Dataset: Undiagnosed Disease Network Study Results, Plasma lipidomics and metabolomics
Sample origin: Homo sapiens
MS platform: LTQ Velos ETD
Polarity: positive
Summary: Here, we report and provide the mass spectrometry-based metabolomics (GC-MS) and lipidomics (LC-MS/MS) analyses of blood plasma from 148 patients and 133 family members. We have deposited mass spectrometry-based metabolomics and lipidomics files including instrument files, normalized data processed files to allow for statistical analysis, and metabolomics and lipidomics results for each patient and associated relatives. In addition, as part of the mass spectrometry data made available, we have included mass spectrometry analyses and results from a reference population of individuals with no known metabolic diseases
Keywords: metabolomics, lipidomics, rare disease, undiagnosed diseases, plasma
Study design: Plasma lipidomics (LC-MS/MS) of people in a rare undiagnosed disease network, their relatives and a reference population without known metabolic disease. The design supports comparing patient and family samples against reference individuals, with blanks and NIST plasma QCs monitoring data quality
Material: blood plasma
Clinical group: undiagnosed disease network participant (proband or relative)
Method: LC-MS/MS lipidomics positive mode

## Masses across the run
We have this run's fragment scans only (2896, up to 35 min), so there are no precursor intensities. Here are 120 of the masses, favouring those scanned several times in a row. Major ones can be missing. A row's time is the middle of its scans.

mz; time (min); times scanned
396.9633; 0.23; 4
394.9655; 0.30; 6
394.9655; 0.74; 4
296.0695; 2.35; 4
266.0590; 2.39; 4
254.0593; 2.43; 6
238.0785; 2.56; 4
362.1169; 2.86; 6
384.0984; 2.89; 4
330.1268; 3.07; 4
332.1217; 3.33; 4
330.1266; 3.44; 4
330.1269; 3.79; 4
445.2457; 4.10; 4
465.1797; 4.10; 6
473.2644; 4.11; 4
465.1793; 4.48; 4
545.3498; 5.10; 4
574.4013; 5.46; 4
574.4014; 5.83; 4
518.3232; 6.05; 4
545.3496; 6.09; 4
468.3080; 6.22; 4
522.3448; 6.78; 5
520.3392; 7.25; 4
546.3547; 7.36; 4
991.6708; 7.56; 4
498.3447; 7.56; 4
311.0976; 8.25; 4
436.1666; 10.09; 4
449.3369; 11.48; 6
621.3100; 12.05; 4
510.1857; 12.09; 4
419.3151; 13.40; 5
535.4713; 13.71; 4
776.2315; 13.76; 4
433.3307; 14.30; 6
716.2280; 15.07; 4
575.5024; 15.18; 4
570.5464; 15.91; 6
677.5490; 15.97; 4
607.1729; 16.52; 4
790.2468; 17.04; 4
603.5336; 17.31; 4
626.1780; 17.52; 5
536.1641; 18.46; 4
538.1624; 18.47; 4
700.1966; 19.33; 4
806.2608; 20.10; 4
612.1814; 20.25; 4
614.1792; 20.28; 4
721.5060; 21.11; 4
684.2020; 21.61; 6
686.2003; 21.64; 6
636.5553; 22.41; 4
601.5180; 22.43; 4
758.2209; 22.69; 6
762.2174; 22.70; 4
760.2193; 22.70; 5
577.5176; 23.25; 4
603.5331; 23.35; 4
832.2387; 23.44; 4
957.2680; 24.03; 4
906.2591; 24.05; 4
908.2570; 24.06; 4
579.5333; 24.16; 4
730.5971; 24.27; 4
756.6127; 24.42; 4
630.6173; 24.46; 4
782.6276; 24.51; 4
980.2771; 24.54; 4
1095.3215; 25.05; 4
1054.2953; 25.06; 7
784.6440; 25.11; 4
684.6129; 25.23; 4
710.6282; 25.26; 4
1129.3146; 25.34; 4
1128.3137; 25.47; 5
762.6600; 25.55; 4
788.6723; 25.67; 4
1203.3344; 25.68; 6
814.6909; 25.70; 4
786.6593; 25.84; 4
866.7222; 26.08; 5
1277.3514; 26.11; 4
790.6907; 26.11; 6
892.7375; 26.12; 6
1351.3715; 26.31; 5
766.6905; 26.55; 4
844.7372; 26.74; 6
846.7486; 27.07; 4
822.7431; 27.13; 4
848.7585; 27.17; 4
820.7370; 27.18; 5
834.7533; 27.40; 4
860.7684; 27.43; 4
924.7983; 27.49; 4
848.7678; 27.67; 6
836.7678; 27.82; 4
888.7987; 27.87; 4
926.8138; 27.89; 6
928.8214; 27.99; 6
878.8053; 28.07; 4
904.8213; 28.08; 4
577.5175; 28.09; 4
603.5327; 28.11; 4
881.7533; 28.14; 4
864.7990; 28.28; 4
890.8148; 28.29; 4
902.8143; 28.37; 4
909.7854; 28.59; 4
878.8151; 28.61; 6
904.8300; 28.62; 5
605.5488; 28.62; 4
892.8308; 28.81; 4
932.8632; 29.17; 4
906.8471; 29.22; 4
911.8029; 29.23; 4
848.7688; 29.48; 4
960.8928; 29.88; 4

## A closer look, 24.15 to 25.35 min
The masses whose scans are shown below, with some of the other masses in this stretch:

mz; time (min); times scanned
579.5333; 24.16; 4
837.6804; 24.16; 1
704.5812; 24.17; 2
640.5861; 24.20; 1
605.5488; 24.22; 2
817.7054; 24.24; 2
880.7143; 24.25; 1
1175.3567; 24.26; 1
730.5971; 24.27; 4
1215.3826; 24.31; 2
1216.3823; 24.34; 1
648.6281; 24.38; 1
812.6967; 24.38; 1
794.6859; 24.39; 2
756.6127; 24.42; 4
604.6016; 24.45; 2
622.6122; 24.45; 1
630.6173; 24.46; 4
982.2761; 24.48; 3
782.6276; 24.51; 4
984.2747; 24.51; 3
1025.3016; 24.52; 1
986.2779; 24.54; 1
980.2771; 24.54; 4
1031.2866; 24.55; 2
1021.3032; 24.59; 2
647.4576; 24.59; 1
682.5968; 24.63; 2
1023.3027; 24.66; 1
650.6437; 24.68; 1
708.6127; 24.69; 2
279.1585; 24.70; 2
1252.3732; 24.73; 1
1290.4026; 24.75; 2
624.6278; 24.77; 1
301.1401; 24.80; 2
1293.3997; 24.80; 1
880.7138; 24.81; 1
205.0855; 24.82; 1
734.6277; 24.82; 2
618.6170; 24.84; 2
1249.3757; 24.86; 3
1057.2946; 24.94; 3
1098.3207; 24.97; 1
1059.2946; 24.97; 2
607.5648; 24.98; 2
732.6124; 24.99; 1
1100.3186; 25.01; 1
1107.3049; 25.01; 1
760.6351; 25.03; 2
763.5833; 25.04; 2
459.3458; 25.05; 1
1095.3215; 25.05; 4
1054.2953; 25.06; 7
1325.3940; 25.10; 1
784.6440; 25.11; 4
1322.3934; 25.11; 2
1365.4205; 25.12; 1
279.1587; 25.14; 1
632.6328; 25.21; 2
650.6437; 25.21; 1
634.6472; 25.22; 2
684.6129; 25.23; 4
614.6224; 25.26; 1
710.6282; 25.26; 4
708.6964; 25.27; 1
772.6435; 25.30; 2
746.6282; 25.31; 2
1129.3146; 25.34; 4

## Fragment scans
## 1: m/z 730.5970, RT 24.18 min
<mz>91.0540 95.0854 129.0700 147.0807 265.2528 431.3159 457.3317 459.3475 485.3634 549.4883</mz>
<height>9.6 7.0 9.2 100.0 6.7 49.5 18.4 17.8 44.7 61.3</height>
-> Ion C45H80NO6+, likely [M+NH4]+ of C45H76O6; structure open.
Possible structures for C45H76O6 [M+NH4]+ (probability): CCCCCCCCC=CCCCCCCCC(=O)OCC(COC(=O)CCCCCCCCCCCCC)OC(=O)CCCc1ccccc1 (in silico): 0.10 | CCCCCCCCC=CCCCCCCCC(=O)OC(COC(=O)CCCCCCCCCCCCC)COC(=O)CCCc1ccccc1 (in silico): 0.05 | none of these: 0.85
Peak assignments: 549.4883 C35H65O4+ | 485.3634 C31H49O4+ | 459.3475 C29H47O4+ | 457.3317 C29H45O4+ | 431.3159 C27H43O4+ | 265.2528 C18H33O+ | 147.0807 C10H11O+ | 129.0700 C10H9+ | 95.0854 C7H11+ | 91.0540 C7H7+

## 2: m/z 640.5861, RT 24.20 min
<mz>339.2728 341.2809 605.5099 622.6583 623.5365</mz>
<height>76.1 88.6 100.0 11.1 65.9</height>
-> Ion formula probably C39H78NO5+. This scan alone may not settle the call. Much of the strong signal is not assigned to this ion.

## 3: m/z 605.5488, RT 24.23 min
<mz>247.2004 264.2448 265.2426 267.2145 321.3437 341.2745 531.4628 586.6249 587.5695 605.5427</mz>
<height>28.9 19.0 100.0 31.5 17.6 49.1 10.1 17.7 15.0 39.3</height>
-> Ion formula probably C39H73O4+. This scan alone may not settle the call. Much of the strong signal is not assigned to this ion.

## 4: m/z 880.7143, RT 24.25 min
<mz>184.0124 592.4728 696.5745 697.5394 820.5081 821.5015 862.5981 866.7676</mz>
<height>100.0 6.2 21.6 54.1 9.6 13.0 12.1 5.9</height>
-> [M+H]+ of PC O-44:4, C52H98NO7P. This scan alone may not settle the call.
Peak assignments: 697.5394 C40H76NO6P+•

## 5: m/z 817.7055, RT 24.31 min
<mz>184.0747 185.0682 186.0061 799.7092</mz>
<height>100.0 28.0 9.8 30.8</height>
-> Ion formula probably C47H96N2O6P+. The selected precursor is its M+2 isotope peak.

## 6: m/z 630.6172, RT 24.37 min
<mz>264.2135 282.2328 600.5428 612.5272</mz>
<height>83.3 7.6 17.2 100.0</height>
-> Ion formula probably C42H80NO2+. This scan alone may not settle the call. Much of the strong signal is not assigned to this ion.

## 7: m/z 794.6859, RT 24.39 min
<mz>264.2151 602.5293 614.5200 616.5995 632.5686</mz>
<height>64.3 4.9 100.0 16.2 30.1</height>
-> Composition C48H92NO7+; not identified further. This scan alone may not settle the call.

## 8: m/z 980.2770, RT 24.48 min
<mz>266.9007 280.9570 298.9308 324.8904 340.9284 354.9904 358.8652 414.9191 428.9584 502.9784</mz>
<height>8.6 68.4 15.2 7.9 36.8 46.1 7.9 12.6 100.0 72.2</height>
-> Ion C45H51NNaO22+, likely [M+Na]+ of C45H51NO22; structure open. This scan alone may not settle the call.
Peak assignments: 354.9904 C11H8NaO12+

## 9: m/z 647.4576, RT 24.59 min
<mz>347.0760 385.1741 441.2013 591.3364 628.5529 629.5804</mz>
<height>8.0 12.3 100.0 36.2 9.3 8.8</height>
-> Composition C42H64O3P+; not identified further. This scan alone may not settle the call. Much of the strong signal is not assigned to this ion.

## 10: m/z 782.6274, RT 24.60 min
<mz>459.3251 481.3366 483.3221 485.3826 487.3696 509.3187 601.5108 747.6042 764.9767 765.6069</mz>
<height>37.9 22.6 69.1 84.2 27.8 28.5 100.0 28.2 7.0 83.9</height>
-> Composition C49H84NO6+; not identified further. This scan alone may not settle the call.

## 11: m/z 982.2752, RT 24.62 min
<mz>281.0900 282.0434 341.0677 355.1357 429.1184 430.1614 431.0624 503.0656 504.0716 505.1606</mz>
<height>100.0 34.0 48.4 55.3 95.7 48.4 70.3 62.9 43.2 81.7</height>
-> Ion formula probably C43H52NO25+. This scan alone may not settle the call.
Peak assignments: 505.1606 C39H21O+ | 503.0656 C19H19O16+ | 431.0624 C20H15O11+ | 430.1614 C23H26O8+• | 429.1184 C22H21O9+ | 355.1357 C27H17N+• | 341.0677 C21H11NO4+• | 281.0900 C13H15NO6+•

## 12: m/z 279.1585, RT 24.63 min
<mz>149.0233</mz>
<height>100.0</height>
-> Ion C16H23O4+, likely [M+H]+ of C16H22O4; structure open.
Possible structures for C16H22O4 [M+H]+ (probability): Dibutyl phthalate, CCCCOC(=O)c1ccccc1C(=O)OCCCC: 0.27 | Diisobutyl phthalate, CC(C)COC(=O)c1ccccc1C(=O)OCC(C)C: 0.06 | Octyl hydrogen phthalate, CCCCCCCCOC(=O)c1ccccc1C(=O)O: 0.05 | none of these: 0.62
Peak assignments: 149.0233 C8H5O3+

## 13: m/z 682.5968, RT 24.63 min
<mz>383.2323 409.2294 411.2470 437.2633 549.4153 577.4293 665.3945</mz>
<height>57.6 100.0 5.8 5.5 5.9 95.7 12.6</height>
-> Composition C41H80NO6+; not identified further. This scan alone may not settle the call. Much of the strong signal is not assigned to this ion.

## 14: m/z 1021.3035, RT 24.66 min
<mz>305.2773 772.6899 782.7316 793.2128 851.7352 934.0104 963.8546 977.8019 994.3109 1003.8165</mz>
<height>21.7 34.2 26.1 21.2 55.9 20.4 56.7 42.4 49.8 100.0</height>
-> Ion formula probably C47H54N2NaO22+. Another ion of the same compound would help confirm this. Much of the strong signal is not assigned to this ion.

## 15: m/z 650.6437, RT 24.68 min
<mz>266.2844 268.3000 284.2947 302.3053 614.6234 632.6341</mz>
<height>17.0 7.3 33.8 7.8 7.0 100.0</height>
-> A weak lead: Cer 42:1;O2, C42H83NO3, [M+H]+.
Peak assignments: 632.6341 C42H82NO2+ (H2O lost) | 614.6234 C42H80NO+ (2 H2O lost) | 302.3053 C18H40NO2+ | 284.2947 C18H38NO+ | 268.3000 C18H38N+ | 266.2844 C18H36N+

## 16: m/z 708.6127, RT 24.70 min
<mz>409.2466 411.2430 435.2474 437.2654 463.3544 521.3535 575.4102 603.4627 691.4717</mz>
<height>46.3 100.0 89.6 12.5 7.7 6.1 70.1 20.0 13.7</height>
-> Composition C43H82NO6+; not identified further. This scan alone may not settle the call. Much of the strong signal is not assigned to this ion.

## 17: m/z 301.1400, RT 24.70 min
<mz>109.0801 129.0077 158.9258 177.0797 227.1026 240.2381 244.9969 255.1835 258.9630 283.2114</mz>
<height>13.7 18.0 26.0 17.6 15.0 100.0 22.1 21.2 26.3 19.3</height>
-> Ion formula probably C16H22NaO4+. This scan alone may not settle the call. Much of the strong signal is not assigned to this ion.

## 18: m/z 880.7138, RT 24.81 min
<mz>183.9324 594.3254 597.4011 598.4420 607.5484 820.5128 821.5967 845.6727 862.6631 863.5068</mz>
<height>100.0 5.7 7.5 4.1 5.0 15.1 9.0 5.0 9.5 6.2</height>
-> Ion formula probably C52H99NO7P+.

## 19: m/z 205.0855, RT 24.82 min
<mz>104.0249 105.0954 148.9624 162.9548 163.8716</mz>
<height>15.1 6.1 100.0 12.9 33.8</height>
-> Ion formula probably C12H13O3+. This scan alone may not settle the call. Much of the strong signal is not assigned to this ion.

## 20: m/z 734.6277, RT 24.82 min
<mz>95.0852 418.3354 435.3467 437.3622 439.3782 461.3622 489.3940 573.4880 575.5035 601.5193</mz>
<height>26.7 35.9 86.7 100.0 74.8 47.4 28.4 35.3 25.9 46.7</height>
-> Level 3: TG 42:3 | C45H80O6 | [M+NH4]+.
Peak assignments: 601.5193 C39H69O4+ | 575.5035 C37H67O4+ | 573.4880 C37H65O4+ | 489.3940 C31H53O4+ | 461.3622 C29H49O4+ | 439.3782 C27H51O4+ | 437.3622 C27H49O4+ | 435.3467 C27H47O4+ | 95.0852 C7H11+

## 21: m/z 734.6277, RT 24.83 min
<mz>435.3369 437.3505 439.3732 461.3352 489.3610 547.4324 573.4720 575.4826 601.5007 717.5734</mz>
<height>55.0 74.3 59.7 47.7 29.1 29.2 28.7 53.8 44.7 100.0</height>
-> Composition C45H84NO6+; not identified further. This scan alone may not settle the call. Much of the strong signal is not assigned to this ion.

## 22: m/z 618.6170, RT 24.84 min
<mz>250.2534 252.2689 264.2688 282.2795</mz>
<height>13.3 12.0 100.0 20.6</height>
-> [M+H-H2O]+ of Cer 18:1;O2/23:0, C41H81NO3 (rule-based lipid annotation).
Peak assignments: 282.2795 C18H36NO+ | 264.2688 C18H34N+ | 252.2689 C17H34N+ | 250.2534 C17H32N+

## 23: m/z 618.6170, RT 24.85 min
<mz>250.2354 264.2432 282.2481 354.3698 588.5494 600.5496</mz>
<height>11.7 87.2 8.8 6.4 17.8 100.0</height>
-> Composition C41H80NO2+; not identified further. This scan alone may not settle the call. Much of the strong signal is not assigned to this ion.

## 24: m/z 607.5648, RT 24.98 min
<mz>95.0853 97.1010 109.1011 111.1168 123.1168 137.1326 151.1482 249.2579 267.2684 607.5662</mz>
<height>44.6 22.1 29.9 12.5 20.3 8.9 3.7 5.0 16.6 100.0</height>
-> Composition C39H75O4+; not identified further. Class: Glycerolipids.
Peak assignments: 607.5662 precursor | 267.2684 C18H35O+ | 249.2579 C18H33+ | 151.1482 C11H19+ | 137.1326 C10H17+ | 123.1168 C9H15+ | 111.1168 C8H15+ | 109.1011 C8H13+ | 97.1010 C7H13+ | 95.0853 C7H11+

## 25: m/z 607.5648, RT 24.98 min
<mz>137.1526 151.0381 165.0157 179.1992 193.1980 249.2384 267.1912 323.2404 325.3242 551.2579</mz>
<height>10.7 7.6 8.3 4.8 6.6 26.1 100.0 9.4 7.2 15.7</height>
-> Composition C39H75O4+; not identified further. This scan alone may not settle the call. Much of the strong signal is not assigned to this ion.

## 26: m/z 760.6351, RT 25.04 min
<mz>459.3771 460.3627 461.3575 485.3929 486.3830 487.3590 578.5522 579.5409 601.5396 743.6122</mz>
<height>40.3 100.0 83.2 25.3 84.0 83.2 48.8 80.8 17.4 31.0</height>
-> Ion formula probably C47H84NO6+. The selected precursor is its M+2 isotope peak.

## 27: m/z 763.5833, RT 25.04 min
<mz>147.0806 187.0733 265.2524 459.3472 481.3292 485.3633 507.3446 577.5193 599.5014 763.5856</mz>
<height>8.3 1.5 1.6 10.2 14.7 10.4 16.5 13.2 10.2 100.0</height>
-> Ion C47H80NaO6+, likely [M+Na]+ of C47H80O6; structure open. Class: Glycerolipids. Another ion of the same compound would help confirm this.
Peak assignments: 763.5856 precursor | 577.5193 C37H69O4+ | 507.3446 C31H48NaO4+ | 485.3633 C31H49O4+ | 459.3472 C29H47O4+ | 265.2524 C18H33O+ | 187.0733 C10H12NaO2+ | 147.0806 C10H11O+

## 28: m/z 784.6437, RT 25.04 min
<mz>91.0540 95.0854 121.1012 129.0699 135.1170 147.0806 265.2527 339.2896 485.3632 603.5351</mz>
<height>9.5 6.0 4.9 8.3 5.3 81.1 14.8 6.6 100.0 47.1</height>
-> Ion C49H86NO6+, likely [M+NH4]+ of C49H82O6; structure open. Class: Glycerolipids.
Possible structures for C49H82O6 [M+NH4]+ (probability): CCCCCCCCC=CCCCCCCCC(=O)OCC(COC(=O)CCCc1ccccc1)OC(=O)CCCCCCCC=CCCCCCCCC (in silico): 0.11 | CCCCCCCCC=CCCCCCCCC(=O)OCC(COC(=O)CCCCCCCC=CCCCCCCCC)OC(=O)CCCc1ccccc1 (in silico): 0.06 | none of these: 0.83
Peak assignments: 603.5351 C39H71O4+ | 485.3632 C31H49O4+ | 339.2896 C21H39O3+ | 265.2527 C18H33O+ | 147.0806 C10H11O+ | 135.1170 C10H15+ | 129.0699 C10H9+ | 121.1012 C9H13+ | 95.0854 C7H11+ | 91.0540 C7H7+

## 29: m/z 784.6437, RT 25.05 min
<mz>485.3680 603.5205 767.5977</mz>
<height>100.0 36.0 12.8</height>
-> Ion formula probably C49H86NO6+.

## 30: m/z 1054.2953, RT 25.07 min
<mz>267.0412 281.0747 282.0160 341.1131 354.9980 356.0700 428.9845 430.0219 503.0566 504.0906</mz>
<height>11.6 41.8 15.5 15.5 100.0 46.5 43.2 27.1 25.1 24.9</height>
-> Likely siloxane background ion. This scan alone may not settle the call.

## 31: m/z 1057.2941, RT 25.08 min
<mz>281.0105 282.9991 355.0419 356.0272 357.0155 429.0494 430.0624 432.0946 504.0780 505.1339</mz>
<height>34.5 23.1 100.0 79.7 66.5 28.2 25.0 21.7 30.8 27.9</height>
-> Likely siloxane background ion. This scan alone may not settle the call.

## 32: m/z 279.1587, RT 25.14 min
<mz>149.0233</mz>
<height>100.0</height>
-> Ion C16H23O4+, likely [M+H]+ of C16H22O4; structure open. Class: Benzene and substituted derivatives.
Possible structures for C16H22O4 [M+H]+ (probability): Dibutyl phthalate, CCCCOC(=O)c1ccccc1C(=O)OCCCC: 0.27 | Diisobutyl phthalate, CC(C)COC(=O)c1ccccc1C(=O)OCC(C)C: 0.09 | Octyl hydrogen phthalate, CCCCCCCCOC(=O)c1ccccc1C(=O)O: 0.07 | none of these: 0.57
Peak assignments: 149.0233 C8H5O3+

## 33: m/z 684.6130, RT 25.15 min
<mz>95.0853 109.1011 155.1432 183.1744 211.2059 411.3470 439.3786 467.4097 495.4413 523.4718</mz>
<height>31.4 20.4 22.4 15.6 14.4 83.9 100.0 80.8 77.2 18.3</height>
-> Lipid: TG 38:0 (C41H78O6, [M+NH4]+).
Peak assignments: 523.4718 C33H63O4+ | 495.4413 C31H59O4+ | 467.4097 C29H55O4+ | 439.3786 C27H51O4+ | 411.3470 C25H47O4+ | 211.2059 C14H27O+ | 183.1744 C12H23O+ | 155.1432 C10H19O+ | 109.1011 C8H13+ | 95.0853 C7H11+

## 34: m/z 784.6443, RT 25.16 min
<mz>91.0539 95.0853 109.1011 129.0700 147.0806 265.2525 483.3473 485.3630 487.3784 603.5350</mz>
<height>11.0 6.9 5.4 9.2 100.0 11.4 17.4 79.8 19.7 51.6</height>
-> Ion C49H86NO6+, likely [M+NH4]+ of C49H82O6; structure open. Class: Glycerolipids.
Possible structures for C49H82O6 [M+NH4]+ (probability): CCCCCCCCC=CCCCCCCCC(=O)OCC(COC(=O)CCCc1ccccc1)OC(=O)CCCCCCCC=CCCCCCCCC (in silico): 0.11 | CCCCCCCCC=CCCCCCCCC(=O)OCC(COC(=O)CCCCCCCC=CCCCCCCCC)OC(=O)CCCc1ccccc1 (in silico): 0.06 | none of these: 0.83
Peak assignments: 603.5350 C39H71O4+ | 487.3784 C31H51O4+ | 485.3630 C31H49O4+ | 483.3473 C31H47O4+ | 265.2525 C18H33O+ | 147.0806 C10H11O+ | 129.0700 C10H9+ | 109.1011 C8H13+ | 95.0853 C7H11+ | 91.0539 C7H7+

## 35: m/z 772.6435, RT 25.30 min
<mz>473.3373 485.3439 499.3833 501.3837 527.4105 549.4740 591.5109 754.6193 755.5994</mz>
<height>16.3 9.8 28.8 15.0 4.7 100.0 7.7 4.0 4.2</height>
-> Ion formula probably C48H86NO6+. This scan alone may not settle the call.
Peak assignments: 549.4740 C34H63NO4+• | 527.4105 C34H55O4+

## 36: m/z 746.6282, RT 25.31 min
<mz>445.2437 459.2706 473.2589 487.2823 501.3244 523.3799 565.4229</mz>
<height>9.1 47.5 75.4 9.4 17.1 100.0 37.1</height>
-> Composition C46H84NO6+; not identified further. This scan alone may not settle the call. Much of the strong signal is not assigned to this ion.

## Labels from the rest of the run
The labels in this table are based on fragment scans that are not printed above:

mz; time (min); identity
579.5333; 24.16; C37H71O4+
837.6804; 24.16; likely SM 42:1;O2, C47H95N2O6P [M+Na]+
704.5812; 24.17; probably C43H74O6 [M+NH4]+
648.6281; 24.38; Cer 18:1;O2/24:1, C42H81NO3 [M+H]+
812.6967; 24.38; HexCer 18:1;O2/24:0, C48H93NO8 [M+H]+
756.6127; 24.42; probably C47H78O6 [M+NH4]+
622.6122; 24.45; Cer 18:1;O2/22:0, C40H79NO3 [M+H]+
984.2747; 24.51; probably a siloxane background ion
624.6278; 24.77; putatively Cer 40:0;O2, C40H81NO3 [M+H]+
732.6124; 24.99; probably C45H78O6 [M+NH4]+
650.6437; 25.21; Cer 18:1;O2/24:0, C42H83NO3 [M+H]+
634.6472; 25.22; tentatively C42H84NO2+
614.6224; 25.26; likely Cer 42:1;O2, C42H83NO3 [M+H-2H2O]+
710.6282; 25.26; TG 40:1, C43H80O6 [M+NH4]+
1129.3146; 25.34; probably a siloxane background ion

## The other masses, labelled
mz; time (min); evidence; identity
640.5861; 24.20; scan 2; tentatively C39H78NO5+ (the spectrum may be mixed)
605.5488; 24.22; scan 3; tentatively C39H73O4+ (the spectrum may be mixed)
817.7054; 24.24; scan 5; perhaps an isotope peak of C47H96N2O6P+
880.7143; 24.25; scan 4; likely PC O-44:4, C52H98NO7P [M+H]+
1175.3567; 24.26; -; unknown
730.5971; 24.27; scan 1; probably C45H76O6 [M+NH4]+
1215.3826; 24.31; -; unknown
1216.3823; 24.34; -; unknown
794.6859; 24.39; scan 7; probably C48H92NO7+
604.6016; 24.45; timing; probably [M+H-H2O]+ of the molecule that gives 622.6122 (Cer 18:1;O2/22:0)
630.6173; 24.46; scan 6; tentatively C42H80NO2+ (the spectrum may be mixed)
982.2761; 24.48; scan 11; tentatively C43H52NO25+
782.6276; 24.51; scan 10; probably C49H84NO6+
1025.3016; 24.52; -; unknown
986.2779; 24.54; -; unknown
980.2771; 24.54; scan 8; probably C45H51NO22 [M+Na]+
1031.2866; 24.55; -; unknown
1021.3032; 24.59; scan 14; tentatively C47H54N2NaO22+ (the spectrum may be mixed)
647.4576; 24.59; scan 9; probably C42H64O3P+ (the spectrum may be mixed)
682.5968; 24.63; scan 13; probably C41H80NO6+ (the spectrum may be mixed)
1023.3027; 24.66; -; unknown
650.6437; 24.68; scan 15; tentatively Cer 42:1;O2, C42H83NO3 [M+H]+
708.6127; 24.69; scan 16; probably C43H82NO6+ (the spectrum may be mixed)
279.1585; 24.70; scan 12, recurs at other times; probably C16H22O4 [M+H]+ (perhaps background, or a peak's tail)
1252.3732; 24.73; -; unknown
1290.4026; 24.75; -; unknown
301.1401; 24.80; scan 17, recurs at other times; tentatively C16H22NaO4+ (the spectrum may be mixed) (perhaps background, or a peak's tail)
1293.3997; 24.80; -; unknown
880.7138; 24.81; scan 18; tentatively C52H99NO7P+
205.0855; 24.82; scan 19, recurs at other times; tentatively C12H13O3+ (the spectrum may be mixed) (perhaps background, or a peak's tail)
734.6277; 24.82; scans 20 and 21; TG 42:3, C45H80O6 [M+NH4]+
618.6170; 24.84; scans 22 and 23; Cer 18:1;O2/23:0, C41H81NO3 [M+H-H2O]+
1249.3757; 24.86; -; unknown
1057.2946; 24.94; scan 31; probably a siloxane background ion
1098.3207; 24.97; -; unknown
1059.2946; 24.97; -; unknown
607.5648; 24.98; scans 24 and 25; C39H75O4+
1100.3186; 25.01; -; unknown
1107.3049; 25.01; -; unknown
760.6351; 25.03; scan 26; perhaps an isotope peak of C47H84NO6+
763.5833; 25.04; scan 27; probably C47H80O6 [M+Na]+
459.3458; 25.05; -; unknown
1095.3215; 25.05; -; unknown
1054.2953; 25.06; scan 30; probably a siloxane background ion
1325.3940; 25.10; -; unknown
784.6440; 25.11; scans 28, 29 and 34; probably C49H82O6 [M+NH4]+
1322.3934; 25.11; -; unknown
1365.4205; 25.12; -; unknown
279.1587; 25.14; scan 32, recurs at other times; probably C16H22O4 [M+H]+ (perhaps background, or a peak's tail)
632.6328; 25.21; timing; probably [M+H-H2O]+ of the molecule that gives 650.6437 (Cer 18:1;O2/24:0)
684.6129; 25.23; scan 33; TG 38:0, C41H78O6 [M+NH4]+
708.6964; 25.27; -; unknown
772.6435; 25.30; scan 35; tentatively C48H86NO6+
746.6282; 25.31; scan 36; probably C46H84NO6+ (the spectrum may be mixed)

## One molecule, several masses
- At 24.45 min, 2 masses probably come from one molecule, Cer 18:1;O2/22:0 (C40H79NO3): 622.6122 [M+H]+ and 604.6016 [M+H-H2O]+.
- At 25.21 min, 2 masses probably come from one molecule, Cer 18:1;O2/24:0 (C42H83NO3): 650.6437 [M+H]+ and 632.6328 [M+H-H2O]+.